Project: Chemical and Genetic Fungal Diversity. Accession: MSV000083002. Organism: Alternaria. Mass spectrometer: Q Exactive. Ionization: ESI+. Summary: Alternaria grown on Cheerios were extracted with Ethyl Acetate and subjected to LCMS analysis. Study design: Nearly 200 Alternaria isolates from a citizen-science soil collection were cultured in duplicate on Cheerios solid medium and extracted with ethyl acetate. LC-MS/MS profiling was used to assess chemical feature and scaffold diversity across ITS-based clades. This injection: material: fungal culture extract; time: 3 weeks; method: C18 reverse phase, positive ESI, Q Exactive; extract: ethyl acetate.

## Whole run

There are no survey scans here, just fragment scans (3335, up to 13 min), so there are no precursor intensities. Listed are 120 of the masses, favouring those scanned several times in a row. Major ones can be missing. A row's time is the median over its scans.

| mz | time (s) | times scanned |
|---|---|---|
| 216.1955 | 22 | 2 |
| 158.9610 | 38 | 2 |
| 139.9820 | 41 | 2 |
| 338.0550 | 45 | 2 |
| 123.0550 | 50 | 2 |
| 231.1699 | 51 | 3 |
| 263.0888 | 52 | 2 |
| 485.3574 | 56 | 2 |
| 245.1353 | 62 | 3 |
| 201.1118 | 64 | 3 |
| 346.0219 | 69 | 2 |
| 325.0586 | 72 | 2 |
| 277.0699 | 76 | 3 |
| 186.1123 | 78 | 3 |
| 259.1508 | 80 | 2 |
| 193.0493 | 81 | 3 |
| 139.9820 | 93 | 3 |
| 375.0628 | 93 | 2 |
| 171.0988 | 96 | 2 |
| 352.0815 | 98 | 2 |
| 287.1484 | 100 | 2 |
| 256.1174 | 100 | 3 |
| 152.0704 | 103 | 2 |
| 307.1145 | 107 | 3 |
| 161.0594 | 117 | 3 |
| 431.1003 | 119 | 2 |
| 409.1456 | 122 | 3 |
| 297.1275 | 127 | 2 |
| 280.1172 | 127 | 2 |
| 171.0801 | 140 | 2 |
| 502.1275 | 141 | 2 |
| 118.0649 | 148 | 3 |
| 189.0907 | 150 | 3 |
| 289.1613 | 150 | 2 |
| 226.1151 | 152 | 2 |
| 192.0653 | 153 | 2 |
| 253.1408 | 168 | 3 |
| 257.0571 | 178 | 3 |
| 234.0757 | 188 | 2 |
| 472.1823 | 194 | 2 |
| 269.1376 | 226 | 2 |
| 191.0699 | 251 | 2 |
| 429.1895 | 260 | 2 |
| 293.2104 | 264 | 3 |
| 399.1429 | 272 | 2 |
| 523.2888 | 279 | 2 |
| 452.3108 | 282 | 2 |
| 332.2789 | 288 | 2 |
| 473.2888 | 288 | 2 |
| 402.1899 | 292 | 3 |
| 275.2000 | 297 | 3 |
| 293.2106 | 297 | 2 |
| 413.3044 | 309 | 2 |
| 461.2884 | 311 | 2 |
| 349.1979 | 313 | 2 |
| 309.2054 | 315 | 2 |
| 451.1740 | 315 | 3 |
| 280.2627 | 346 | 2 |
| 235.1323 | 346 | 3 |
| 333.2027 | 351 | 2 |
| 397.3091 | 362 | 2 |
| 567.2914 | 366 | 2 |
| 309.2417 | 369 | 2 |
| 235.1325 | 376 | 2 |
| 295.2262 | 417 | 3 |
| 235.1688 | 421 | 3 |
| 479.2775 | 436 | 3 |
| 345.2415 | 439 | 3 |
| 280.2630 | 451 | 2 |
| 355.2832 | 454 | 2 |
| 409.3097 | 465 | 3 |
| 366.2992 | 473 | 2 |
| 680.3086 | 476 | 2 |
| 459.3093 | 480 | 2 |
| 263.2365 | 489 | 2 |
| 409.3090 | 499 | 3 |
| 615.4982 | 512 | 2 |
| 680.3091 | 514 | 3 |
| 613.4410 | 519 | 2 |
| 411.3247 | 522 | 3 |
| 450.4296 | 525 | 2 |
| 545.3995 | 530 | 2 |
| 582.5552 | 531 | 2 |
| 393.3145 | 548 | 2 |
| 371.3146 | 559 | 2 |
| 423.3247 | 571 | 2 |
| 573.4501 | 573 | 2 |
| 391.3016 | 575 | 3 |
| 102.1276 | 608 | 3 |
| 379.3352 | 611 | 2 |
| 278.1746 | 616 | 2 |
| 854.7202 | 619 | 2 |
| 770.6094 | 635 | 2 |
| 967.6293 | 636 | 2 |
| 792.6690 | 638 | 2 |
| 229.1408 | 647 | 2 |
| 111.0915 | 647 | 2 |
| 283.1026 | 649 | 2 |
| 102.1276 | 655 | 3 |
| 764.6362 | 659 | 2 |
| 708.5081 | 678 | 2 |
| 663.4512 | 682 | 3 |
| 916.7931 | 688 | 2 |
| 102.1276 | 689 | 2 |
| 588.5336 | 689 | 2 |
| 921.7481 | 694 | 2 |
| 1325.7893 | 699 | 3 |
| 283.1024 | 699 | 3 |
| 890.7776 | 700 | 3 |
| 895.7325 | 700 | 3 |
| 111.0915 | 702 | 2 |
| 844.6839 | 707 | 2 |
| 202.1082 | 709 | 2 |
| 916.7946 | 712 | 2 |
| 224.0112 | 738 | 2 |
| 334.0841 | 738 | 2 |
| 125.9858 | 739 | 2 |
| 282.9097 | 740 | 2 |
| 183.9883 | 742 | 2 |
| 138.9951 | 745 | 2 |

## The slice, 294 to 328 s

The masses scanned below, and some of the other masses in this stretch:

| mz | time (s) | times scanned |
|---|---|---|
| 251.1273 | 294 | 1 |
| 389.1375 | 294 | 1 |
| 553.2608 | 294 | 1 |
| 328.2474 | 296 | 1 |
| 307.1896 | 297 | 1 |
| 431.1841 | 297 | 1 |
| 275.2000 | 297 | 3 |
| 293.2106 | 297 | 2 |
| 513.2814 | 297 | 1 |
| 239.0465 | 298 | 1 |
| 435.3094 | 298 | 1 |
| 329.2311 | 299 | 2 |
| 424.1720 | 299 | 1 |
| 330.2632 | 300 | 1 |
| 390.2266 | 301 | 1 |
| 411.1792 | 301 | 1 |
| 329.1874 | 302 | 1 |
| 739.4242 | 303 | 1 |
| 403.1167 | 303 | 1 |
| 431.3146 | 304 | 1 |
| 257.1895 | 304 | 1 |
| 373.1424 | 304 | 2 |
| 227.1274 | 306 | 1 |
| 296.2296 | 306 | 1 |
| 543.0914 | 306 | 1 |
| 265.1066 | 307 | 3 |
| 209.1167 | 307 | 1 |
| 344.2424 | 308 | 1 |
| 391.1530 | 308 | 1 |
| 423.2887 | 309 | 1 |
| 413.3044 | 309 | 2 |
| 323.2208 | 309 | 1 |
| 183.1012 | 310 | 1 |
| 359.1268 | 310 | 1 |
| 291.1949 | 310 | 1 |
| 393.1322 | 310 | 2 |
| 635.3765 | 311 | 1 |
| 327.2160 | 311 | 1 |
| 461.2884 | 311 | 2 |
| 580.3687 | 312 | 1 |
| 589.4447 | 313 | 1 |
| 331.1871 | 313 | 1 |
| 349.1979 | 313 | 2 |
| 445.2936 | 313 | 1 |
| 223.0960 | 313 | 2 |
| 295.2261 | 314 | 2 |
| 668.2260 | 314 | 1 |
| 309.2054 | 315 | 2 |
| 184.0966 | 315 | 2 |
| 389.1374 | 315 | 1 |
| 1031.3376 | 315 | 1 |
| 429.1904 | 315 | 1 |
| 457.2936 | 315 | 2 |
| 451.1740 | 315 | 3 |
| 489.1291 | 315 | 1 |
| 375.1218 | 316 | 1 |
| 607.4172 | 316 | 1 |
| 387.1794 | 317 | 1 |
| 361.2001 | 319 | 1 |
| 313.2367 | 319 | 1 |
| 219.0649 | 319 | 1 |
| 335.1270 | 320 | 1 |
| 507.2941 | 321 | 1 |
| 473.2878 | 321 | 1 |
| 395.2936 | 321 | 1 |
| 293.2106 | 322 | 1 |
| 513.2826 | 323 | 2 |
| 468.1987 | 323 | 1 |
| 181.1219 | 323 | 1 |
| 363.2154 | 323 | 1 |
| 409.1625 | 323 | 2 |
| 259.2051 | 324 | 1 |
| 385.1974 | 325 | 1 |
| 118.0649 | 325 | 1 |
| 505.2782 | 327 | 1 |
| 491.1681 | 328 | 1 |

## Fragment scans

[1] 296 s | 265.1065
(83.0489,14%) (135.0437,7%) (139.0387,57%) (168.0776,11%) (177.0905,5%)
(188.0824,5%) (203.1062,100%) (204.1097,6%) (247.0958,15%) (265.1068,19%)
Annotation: The ion is C14H17O5+. Estimated probability 1.00.
Fragment ions:
265.1068 C14H17O5+ (precursor)
247.0958 C14H15O4+ (loss of H2O)
203.1062 C13H15O2+ (loss of CH2O3)
177.0905 C11H13O2+ (loss of C3H4O3)
168.0776 C9H12O3+•
139.0387 C7H7O3+
135.0437 C8H7O2+
83.0489 C5H7O+

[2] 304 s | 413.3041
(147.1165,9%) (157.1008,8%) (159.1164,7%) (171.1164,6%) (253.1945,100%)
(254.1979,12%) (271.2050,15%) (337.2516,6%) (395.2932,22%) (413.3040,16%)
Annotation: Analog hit: diosgenin | CC1CCC2(OC1)OC1CC3C4CC=C5CC(O)CCC5(C)C4CCC3(C)C1C2C | [M+H-H2O]+ | delta +15.9949 | +O. 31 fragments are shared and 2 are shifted. Ion formula C27H41O3+. The link is tentative.
Fragment ions:
413.3040 C27H41O3+ (precursor)
395.2932 C27H39O2+ (loss of H2O)
271.2050 C19H27O+
253.1945 C19H25+
171.1164 C13H15+
159.1164 C12H15+
157.1008 C12H13+
147.1165 C11H15+

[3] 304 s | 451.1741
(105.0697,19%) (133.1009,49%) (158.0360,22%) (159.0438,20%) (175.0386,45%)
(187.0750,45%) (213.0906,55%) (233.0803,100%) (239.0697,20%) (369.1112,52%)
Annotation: Ion formula probably C26H27O7+. Estimated probability 0.61.
Fragment ions:
369.1112 C24H17O4+
239.0697 C15H11O3+
233.0803 C13H13O4+
213.0906 C14H13O2+
187.0750 C12H11O2+
175.0386 C10H7O3+
159.0438 C10H7O2+
158.0360 C10H6O2+•
133.1009 C10H13+
105.0697 C8H9+

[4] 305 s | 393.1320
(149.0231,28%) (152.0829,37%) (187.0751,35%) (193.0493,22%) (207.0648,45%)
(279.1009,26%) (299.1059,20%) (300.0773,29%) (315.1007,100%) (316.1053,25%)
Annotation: Ion C23H21O6+, likely [M+H]+ of C23H20O6; structure open. Estimated probability 0.79.
Fragment ions:
315.1007 C21H15O3+ (loss of C2H6O3)
300.0773 C20H12O3+•
299.1059 C21H15O2+ (loss of C2H6O4)
279.1009 C18H15O3+
207.0648 C11H11O4+
193.0493 C10H9O4+
187.0751 C12H11O2+
152.0829 C9H12O2+•
149.0231 C8H5O3+

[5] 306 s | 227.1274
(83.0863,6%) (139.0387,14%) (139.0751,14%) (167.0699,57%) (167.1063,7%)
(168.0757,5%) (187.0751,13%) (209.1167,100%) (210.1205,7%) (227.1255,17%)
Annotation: Ion C12H19O4+, likely [M+H]+ of C12H18O4; structure open. Estimated probability 0.97. Class: Pyrans.
Fragment ions:
227.1255 C12H19O4+ (precursor)
209.1167 C12H17O3+ (loss of H2O)
167.1063 C10H15O2+ (loss of C2H4O2)
167.0699 C9H11O3+ (loss of C3H8O)
139.0751 C8H11O2+ (loss of C4H8O2)
139.0387 C7H7O3+ (loss of C5H12O)
83.0863 C6H11+
Ranked candidates for C12H18O4 [M+H]+:
0.31 Scopupyrone, COc1cc(C(C)CC(C)O)oc(=O)c1C
0.69 something else

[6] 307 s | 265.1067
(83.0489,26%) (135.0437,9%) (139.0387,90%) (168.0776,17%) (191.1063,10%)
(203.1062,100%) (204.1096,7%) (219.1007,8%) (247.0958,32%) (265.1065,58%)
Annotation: Ion C14H17O5+, likely [M+H]+ of C14H16O5; structure open. Estimated probability 0.99.
Fragment ions:
265.1065 C14H17O5+ (precursor)
247.0958 C14H15O4+ (loss of H2O)
219.1007 C13H15O3+ (loss of CH2O2)
203.1062 C13H15O2+ (loss of CH2O3)
191.1063 C12H15O2+ (loss of C2H2O3)
168.0776 C9H12O3+•
139.0387 C7H7O3+
135.0437 C8H7O2+
83.0489 C5H7O+
Ranked candidates for C14H16O5 [M+H]+:
0.24 Infectopyrone, COc1cc(C(C)=CC(C)=CC(=O)O)oc(=O)c1C
0.09 COc1cc(C(C)C2OC(=O)C=C2C)oc(=O)c1C
0.67 something else

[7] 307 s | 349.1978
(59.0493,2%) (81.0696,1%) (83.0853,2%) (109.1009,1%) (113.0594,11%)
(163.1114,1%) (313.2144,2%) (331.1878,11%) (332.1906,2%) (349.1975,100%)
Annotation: Ion C18H30NaO5+, likely [M+Na]+ of C18H30O5; structure open. Estimated probability 0.97.
Fragment ions:
349.1975 C18H30NaO5+ (precursor)
331.1878 C18H28NaO4+ (loss of H2O)
163.1114 C11H15O+
113.0594 C6H9O2+
109.1009 C8H13+
83.0853 C6H11+
81.0696 C6H9+
59.0493 C3H7O+

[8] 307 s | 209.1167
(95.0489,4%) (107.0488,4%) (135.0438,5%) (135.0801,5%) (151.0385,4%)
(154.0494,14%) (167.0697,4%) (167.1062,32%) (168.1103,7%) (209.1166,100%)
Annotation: The ion is C12H17O3+. Estimated probability 1.00.
Fragment ions:
209.1166 C12H17O3+ (precursor)
167.1062 C10H15O2+ (loss of C2H2O)
167.0697 C9H11O3+ (loss of C3H6)
151.0385 C8H7O3+ (loss of C4H10)
135.0801 C9H11O+ (loss of C3H6O2)
135.0438 C8H7O2+ (loss of C4H10O)
107.0488 C7H7O+
95.0489 C6H7O+

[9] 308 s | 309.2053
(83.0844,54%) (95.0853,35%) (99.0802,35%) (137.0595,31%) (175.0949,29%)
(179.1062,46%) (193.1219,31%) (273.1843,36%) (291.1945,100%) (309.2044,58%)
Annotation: The ion is C18H29O4+. Estimated probability 1.00.
Fragment ions:
309.2044 C18H29O4+ (precursor)
291.1945 C18H27O3+ (loss of H2O)
273.1843 C18H25O2+ (loss of 2 H2O)
193.1219 C12H17O2+
179.1062 C11H15O2+
137.0595 C8H9O2+
99.0802 C6H11O+
95.0853 C7H11+
83.0844 C6H11+

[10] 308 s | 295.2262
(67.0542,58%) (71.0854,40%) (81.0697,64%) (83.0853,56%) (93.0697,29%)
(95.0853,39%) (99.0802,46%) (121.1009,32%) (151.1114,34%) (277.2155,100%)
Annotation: The ion is C18H31O3+. Estimated probability 1.00.
Fragment ions:
277.2155 C18H29O2+ (loss of H2O)
151.1114 C10H15O+
121.1009 C9H13+
99.0802 C6H11O+
95.0853 C7H11+
93.0697 C7H9+
83.0853 C6H11+
81.0697 C6H9+
71.0854 C5H11+
67.0542 C5H7+

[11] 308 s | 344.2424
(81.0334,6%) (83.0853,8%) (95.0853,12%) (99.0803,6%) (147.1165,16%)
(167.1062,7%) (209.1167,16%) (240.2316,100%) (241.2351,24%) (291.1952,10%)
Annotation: The ion is C18H34NO5+. Estimated probability 0.98.
Fragment ions:
291.1952 C18H27O3+ (loss of 2 H2O + NH3)
240.2316 C15H30NO+
167.1062 C10H15O2+
147.1165 C11H15+
99.0803 C6H11O+
95.0853 C7H11+
83.0853 C6H11+
81.0334 C5H5O+

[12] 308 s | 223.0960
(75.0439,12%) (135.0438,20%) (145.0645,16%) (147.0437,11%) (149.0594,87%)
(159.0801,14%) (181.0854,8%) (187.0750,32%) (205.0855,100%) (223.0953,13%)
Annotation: Ion C12H15O4+, likely [M+H]+ of C12H14O4; structure open. Estimated probability 0.99.
Fragment ions:
223.0953 C12H15O4+ (precursor)
205.0855 C12H13O3+ (loss of H2O)
187.0750 C12H11O2+ (loss of 2 H2O)
181.0854 C10H13O3+ (loss of C2H2O)
159.0801 C11H11O+ (loss of CH2O2 + H2O)
149.0594 C9H9O2+ (loss of C3H6O2)
147.0437 C9H7O2+ (loss of C3H8O2)
145.0645 C10H9O+ (loss of C2H6O3)
135.0438 C8H7O2+ (loss of C4H8O2)
75.0439 C3H7O2+

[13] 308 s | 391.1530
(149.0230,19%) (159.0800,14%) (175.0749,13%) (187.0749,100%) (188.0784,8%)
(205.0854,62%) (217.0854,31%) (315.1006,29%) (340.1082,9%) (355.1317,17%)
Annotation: The ion is C24H23O5+. Estimated probability 0.98.
Fragment ions:
355.1317 C24H19O3+ (loss of 2 H2O)
315.1006 C21H15O3+ (loss of C3H8O2)
217.0854 C13H13O3+
205.0854 C12H13O3+
187.0749 C12H11O2+
175.0749 C11H11O2+
159.0800 C11H11O+
149.0230 C8H5O3+

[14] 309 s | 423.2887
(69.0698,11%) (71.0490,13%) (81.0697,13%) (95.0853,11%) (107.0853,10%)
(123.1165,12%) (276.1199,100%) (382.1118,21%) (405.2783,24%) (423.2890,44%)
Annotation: Ion formula probably C28H39O3+.

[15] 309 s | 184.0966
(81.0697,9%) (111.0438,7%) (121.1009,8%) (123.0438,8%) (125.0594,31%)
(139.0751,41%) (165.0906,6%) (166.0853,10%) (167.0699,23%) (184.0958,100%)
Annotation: The ion is C9H14NO3+. Estimated probability 1.00.
Fragment ions:
184.0958 C9H14NO3+ (precursor)
167.0699 C9H11O3+ (loss of NH3)
166.0853 C9H12NO2+ (loss of H2O)
139.0751 C8H11O2+ (loss of CH3NO)
125.0594 C7H9O2+ (loss of C2H5NO)
123.0438 C7H7O2+ (loss of C2H7NO)
111.0438 C6H7O2+ (loss of C3H7NO)
81.0697 C6H9+

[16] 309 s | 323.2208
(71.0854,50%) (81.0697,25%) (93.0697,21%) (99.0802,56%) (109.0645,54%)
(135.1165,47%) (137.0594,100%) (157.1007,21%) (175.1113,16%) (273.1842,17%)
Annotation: The ion is C19H31O4+. Estimated probability 0.99.
Fragment ions:
273.1842 C18H25O2+
175.1113 C12H15O+
157.1007 C12H13+
137.0594 C8H9O2+
135.1165 C10H15+
109.0645 C7H9O+
99.0802 C6H11O+
93.0697 C7H9+
81.0697 C6H9+
71.0854 C5H11+

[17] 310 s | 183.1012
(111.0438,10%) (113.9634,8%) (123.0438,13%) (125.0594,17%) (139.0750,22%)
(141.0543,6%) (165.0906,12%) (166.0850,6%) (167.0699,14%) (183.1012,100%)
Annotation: The ion is C10H15O3+. Estimated probability 1.00.
Fragment ions:
183.1012 C10H15O3+ (precursor)
167.0699 C9H11O3+ (loss of CH4)
165.0906 C10H13O2+ (loss of H2O)
141.0543 C7H9O3+ (loss of C3H6)
139.0750 C8H11O2+ (loss of C2H4O)
125.0594 C7H9O2+ (loss of C3H6O)
123.0438 C7H7O2+ (loss of C3H8O)
111.0438 C6H7O2+ (loss of C4H8O)

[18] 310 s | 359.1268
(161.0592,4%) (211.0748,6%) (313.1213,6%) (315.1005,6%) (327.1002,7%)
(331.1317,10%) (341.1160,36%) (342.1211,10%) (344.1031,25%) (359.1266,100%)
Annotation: The ion is C23H19O4+. Estimated probability 0.96.
Fragment ions:
359.1266 C23H19O4+ (precursor)
344.1031 C22H16O4+•
341.1160 C23H17O3+ (loss of H2O)
331.1317 C22H19O3+ (loss of CO)
327.1002 C22H15O3+ (loss of CH4O)
315.1005 C21H15O3+ (loss of C2H4O)
313.1213 C22H17O2+ (loss of CH2O2)
211.0748 C14H11O2+
161.0592 C10H9O2+

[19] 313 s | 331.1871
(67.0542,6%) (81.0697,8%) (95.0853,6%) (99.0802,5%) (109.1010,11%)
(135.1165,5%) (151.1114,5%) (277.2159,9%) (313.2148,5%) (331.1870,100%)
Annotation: The ion is C18H28NaO4+. This ion alone may not settle the call. Estimated probability 0.95.
Fragment ions:
331.1870 C18H28NaO4+ (precursor)
151.1114 C10H15O+
135.1165 C10H15+
109.1010 C8H13+
99.0802 C6H11O+
95.0853 C7H11+
81.0697 C6H9+
67.0542 C5H7+

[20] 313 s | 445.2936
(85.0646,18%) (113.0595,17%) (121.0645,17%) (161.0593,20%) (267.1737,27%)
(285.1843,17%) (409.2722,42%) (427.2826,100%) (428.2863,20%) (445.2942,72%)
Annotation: The ion is C27H41O5+. Estimated probability 0.99.
Fragment ions:
445.2942 C27H41O5+ (precursor)
427.2826 C27H39O4+ (loss of H2O)
409.2722 C27H37O3+ (loss of 2 H2O)
285.1843 C19H25O2+
267.1737 C19H23O+
161.0593 C10H9O2+
121.0645 C8H9O+
113.0595 C6H9O2+
85.0646 C5H9O+

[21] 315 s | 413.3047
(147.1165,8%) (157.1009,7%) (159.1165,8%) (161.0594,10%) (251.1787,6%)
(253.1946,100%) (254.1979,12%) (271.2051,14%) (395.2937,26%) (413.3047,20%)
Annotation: The ion is C27H41O3+. Estimated probability 0.99. Class: Steroids and steroid derivatives.
Fragment ions:
413.3047 C27H41O3+ (precursor)
395.2937 C27H39O2+ (loss of H2O)
271.2051 C19H27O+
253.1946 C19H25+
251.1787 C19H23+
161.0594 C10H9O2+
159.1165 C12H15+
157.1009 C12H13+
147.1165 C11H15+

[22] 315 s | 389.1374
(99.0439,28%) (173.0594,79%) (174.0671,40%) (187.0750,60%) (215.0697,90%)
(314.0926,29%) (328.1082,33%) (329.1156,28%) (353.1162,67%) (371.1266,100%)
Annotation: The ion is C24H21O5+. Estimated probability 0.98.
Fragment ions:
371.1266 C24H19O4+ (loss of H2O)
353.1162 C24H17O3+ (loss of 2 H2O)
329.1156 C22H17O3+ (loss of C2H4O2)
328.1082 C22H16O3+•
314.0926 C21H14O3+•
215.0697 C13H11O3+
187.0750 C12H11O2+
174.0671 C11H10O2+•
173.0594 C11H9O2+
99.0439 C5H7O2+

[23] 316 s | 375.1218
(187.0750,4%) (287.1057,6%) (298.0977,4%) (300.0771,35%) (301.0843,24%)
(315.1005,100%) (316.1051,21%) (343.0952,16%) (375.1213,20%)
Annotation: The ion is C23H19O5+. Estimated probability 0.98.
Fragment ions:
375.1213 C23H19O5+ (precursor)
343.0952 C22H15O4+ (loss of CH4O)
315.1005 C21H15O3+ (loss of C2H4O2)
300.0771 C20H12O3+•
287.1057 C20H15O2+ (loss of C3H4O3)
187.0750 C12H11O2+

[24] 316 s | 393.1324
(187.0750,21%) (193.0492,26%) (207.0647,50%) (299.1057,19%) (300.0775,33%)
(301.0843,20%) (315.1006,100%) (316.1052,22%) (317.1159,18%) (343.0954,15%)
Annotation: Ion C23H21O6+, likely [M+H]+ of C23H20O6; structure open. Estimated probability 0.82.
Fragment ions:
343.0954 C22H15O4+
317.1159 C21H17O3+ (loss of C2H4O3)
315.1006 C21H15O3+ (loss of C2H6O3)
300.0775 C20H12O3+•
299.1057 C21H15O2+ (loss of C2H6O4)
207.0647 C11H11O4+
193.0492 C10H9O4+
187.0750 C12H11O2+

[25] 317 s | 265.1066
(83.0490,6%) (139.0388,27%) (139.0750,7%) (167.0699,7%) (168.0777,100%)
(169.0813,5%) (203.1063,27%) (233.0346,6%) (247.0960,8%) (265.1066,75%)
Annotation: The ion is C14H17O5+. Estimated probability 1.00.
Fragment ions:
265.1066 C14H17O5+ (precursor)
247.0960 C14H15O4+ (loss of H2O)
203.1063 C13H15O2+ (loss of CH2O3)
168.0777 C9H12O3+•
167.0699 C9H11O3+ (loss of C5H6O2)
139.0750 C8H11O2+
139.0388 C7H7O3+
83.0490 C5H7O+

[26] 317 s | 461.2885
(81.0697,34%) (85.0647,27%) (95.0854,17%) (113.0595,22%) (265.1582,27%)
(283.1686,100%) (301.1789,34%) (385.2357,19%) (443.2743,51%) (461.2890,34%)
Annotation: Ion C27H41O6+, likely [M+H]+ of C27H40O6; structure open. Estimated probability 0.73. Class: Steroids and steroid derivatives.
Fragment ions:
461.2890 C27H41O6+ (precursor)
385.2357 C24H33O4+ (loss of C3H8O2)
301.1789 C19H25O3+
283.1686 C19H23O2+
113.0595 C6H9O2+
95.0854 C7H11+
85.0647 C5H9O+
81.0697 C6H9+

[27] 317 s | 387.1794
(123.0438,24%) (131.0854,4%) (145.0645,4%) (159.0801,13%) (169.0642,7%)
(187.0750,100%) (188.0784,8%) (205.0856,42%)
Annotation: Ion C22H27O6+, likely [M+H]+ of C22H26O6; structure open. Estimated probability 0.72.
Fragment ions:
205.0856 C12H13O3+
187.0750 C12H11O2+
169.0642 C12H9O+
159.0801 C11H11O+
145.0645 C10H9O+
131.0854 C10H11+
123.0438 C7H7O2+

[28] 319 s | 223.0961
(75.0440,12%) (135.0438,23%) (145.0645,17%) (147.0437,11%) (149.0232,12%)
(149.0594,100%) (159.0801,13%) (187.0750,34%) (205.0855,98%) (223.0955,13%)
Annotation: Ion C12H15O4+, likely [M+H]+ of C12H14O4; structure open. Estimated probability 0.98.
Fragment ions:
223.0955 C12H15O4+ (precursor)
205.0855 C12H13O3+ (loss of H2O)
187.0750 C12H11O2+ (loss of 2 H2O)
159.0801 C11H11O+ (loss of CH2O2 + H2O)
149.0594 C9H9O2+ (loss of C3H6O2)
149.0232 C8H5O3+ (loss of C4H10O)
147.0437 C9H7O2+ (loss of C3H8O2)
145.0645 C10H9O+ (loss of C2H6O3)
135.0438 C8H7O2+ (loss of C4H8O2)
75.0440 C3H7O2+

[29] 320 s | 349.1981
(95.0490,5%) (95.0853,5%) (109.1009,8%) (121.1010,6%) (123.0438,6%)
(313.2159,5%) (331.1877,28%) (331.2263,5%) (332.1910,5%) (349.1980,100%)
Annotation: Ion formula probably C18H30NaO5+. Estimated probability 0.59.
Fragment ions:
349.1980 C18H30NaO5+ (precursor)
331.1877 C18H28NaO4+ (loss of H2O)
123.0438 C7H7O2+
121.1010 C9H13+
109.1009 C8H13+
95.0853 C7H11+
95.0490 C6H7O+

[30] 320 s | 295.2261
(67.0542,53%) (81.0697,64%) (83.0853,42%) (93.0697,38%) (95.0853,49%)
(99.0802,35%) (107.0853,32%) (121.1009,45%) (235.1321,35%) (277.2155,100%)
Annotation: The ion is C18H31O3+. Estimated probability 1.00.
Fragment ions:
277.2155 C18H29O2+ (loss of H2O)
121.1009 C9H13+
107.0853 C8H11+
99.0802 C6H11O+
95.0853 C7H11+
93.0697 C7H9+
83.0853 C6H11+
81.0697 C6H9+
67.0542 C5H7+

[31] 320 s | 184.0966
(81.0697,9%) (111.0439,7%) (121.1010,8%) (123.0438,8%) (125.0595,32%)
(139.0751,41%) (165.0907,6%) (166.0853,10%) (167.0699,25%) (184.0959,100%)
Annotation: Ion C9H14NO3+, likely [M+H]+ of C9H13NO3; structure open. Estimated probability 0.93.
Fragment ions:
184.0959 C9H14NO3+ (precursor)
167.0699 C9H11O3+ (loss of NH3)
166.0853 C9H12NO2+ (loss of H2O)
139.0751 C8H11O2+ (loss of CH3NO)
125.0595 C7H9O2+ (loss of C2H5NO)
123.0438 C7H7O2+ (loss of C2H7NO)
111.0439 C6H7O2+ (loss of C3H7NO)
81.0697 C6H9+
Ranked candidates for C9H13NO3 [M+H]+:
0.20 3-Aipta, CC(=O)C1=C(O)C(C(C)C)NC1=O
0.80 something else

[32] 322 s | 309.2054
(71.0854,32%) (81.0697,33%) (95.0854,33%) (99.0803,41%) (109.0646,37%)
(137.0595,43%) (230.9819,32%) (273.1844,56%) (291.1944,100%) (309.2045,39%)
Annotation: The ion is C18H29O4+. Estimated probability 0.99.
Fragment ions:
309.2045 C18H29O4+ (precursor)
291.1944 C18H27O3+ (loss of H2O)
273.1844 C18H25O2+ (loss of 2 H2O)
137.0595 C8H9O2+
109.0646 C7H9O+
99.0803 C6H11O+
95.0854 C7H11+
81.0697 C6H9+
71.0854 C5H11+

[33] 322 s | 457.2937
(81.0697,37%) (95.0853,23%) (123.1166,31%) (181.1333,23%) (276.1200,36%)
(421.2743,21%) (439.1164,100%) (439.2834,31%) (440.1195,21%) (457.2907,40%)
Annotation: Ion formula probably C28H41O5+. Estimated probability 0.61.
Fragment ions:
457.2907 C28H41O5+ (precursor)
439.2834 C28H39O4+ (loss of H2O)
123.1166 C9H15+
95.0853 C7H11+
81.0697 C6H9+

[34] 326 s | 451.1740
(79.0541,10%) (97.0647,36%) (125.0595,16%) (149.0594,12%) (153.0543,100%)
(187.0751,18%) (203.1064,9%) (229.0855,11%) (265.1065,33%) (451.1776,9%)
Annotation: Ion formula probably C26H27O7+. This ion alone may not settle the call. Estimated probability 0.61.
Fragment ions:
451.1776 C26H27O7+ (precursor)
265.1065 C14H17O5+
229.0855 C14H13O3+
203.1064 C13H15O2+
187.0751 C12H11O2+
153.0543 C8H9O3+
149.0594 C9H9O2+
125.0595 C7H9O2+
97.0647 C6H9O+
79.0541 C6H7+

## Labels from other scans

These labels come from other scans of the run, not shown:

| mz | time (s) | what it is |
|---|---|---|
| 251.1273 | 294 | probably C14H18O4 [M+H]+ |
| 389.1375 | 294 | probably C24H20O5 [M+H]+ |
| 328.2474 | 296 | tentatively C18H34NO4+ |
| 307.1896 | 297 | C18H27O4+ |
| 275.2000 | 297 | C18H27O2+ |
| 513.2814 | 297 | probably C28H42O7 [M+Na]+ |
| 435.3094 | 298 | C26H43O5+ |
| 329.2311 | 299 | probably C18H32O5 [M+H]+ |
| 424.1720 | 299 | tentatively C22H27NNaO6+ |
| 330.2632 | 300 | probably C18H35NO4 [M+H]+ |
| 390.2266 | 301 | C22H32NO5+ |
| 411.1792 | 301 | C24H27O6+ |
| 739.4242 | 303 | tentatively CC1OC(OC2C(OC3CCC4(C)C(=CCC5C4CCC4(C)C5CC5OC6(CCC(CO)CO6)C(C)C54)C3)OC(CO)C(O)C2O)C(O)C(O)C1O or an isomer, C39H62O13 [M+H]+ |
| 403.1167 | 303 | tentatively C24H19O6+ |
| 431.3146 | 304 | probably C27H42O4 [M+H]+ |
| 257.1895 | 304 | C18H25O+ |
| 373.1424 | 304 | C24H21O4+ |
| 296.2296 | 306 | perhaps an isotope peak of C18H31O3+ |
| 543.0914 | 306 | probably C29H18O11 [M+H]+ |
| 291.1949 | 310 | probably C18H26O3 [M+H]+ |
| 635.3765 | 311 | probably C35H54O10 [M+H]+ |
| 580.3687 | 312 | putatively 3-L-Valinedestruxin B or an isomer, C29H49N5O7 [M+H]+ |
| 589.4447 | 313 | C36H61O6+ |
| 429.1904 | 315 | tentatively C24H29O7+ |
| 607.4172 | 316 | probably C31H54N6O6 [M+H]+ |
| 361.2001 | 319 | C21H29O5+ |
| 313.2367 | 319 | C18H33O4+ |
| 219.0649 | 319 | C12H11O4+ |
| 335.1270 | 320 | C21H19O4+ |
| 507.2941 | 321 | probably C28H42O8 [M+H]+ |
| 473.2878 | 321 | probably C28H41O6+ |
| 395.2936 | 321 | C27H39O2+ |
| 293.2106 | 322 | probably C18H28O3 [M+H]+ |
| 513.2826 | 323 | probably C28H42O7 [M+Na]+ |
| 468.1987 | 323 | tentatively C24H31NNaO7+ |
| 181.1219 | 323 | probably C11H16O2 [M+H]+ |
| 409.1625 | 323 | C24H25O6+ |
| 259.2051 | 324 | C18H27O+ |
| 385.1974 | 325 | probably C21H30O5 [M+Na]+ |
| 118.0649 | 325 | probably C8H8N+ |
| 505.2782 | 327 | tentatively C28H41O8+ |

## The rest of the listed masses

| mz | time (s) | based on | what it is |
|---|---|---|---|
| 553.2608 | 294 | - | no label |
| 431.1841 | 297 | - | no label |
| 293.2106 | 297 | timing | probably [M+H-2H2O]+ of the molecule that gives 329.2311 (C18H32O5) |
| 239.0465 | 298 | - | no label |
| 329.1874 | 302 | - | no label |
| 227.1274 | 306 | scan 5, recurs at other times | probably C12H18O4 [M+H]+ (perhaps background, or a peak's tail) |
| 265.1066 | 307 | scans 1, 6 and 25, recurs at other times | probably C14H16O5 [M+H]+ (perhaps background, or a peak's tail) |
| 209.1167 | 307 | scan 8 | C12H17O3+ |
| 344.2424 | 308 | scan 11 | C18H34NO5+ |
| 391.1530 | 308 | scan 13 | C24H23O5+ |
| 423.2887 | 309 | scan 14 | tentatively C28H39O3+ |
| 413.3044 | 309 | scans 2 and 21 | C27H41O3+ |
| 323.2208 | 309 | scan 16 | C19H31O4+ |
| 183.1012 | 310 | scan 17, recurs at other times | C10H15O3+ (perhaps background, or a peak's tail) |
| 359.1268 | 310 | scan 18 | C23H19O4+ |
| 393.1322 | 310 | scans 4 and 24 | probably C23H20O6 [M+H]+ |
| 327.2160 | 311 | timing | probably [M+H]+ of the molecule that gives 349.1979 (C18H30O5) |
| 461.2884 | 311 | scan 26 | probably C27H40O6 [M+H]+ |
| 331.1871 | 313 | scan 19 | probably C18H28NaO4+ |
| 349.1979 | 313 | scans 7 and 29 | probably C18H30O5 [M+Na]+ |
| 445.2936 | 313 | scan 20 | C27H41O5+ |
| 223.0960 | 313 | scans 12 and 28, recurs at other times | probably C12H14O4 [M+H]+ (perhaps background, or a peak's tail) |
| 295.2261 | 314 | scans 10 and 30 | C18H31O3+ |
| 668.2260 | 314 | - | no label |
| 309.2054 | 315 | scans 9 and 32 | C18H29O4+ |
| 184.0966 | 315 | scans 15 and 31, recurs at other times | probably C9H13NO3 [M+H]+ (perhaps background, or a peak's tail) |
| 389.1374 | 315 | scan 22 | C24H21O5+ |
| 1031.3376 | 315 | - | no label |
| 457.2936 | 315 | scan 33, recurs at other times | tentatively C28H41O5+ (perhaps background, or a peak's tail) |
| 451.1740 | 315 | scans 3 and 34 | tentatively C26H27O7+ |
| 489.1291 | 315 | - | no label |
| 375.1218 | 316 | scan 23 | C23H19O5+ |
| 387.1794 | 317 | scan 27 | probably C22H26O6 [M+H]+ |
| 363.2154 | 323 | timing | probably [M+H]+ of the molecule that gives 385.1974 (C21H30O5) |
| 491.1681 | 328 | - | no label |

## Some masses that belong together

- At 299 s, 2 masses probably come from one molecule, C18H32O5: 329.2311 [M+H]+ and 293.2106 [M+H-2H2O]+.
- At 313 s, 2 masses probably come from one molecule, C18H30O5: 349.1979 [M+Na]+ and 327.2160 [M+H]+.
- At 325 s, 2 masses probably come from one molecule, C21H30O5: 385.1974 [M+Na]+ and 363.2154 [M+H]+.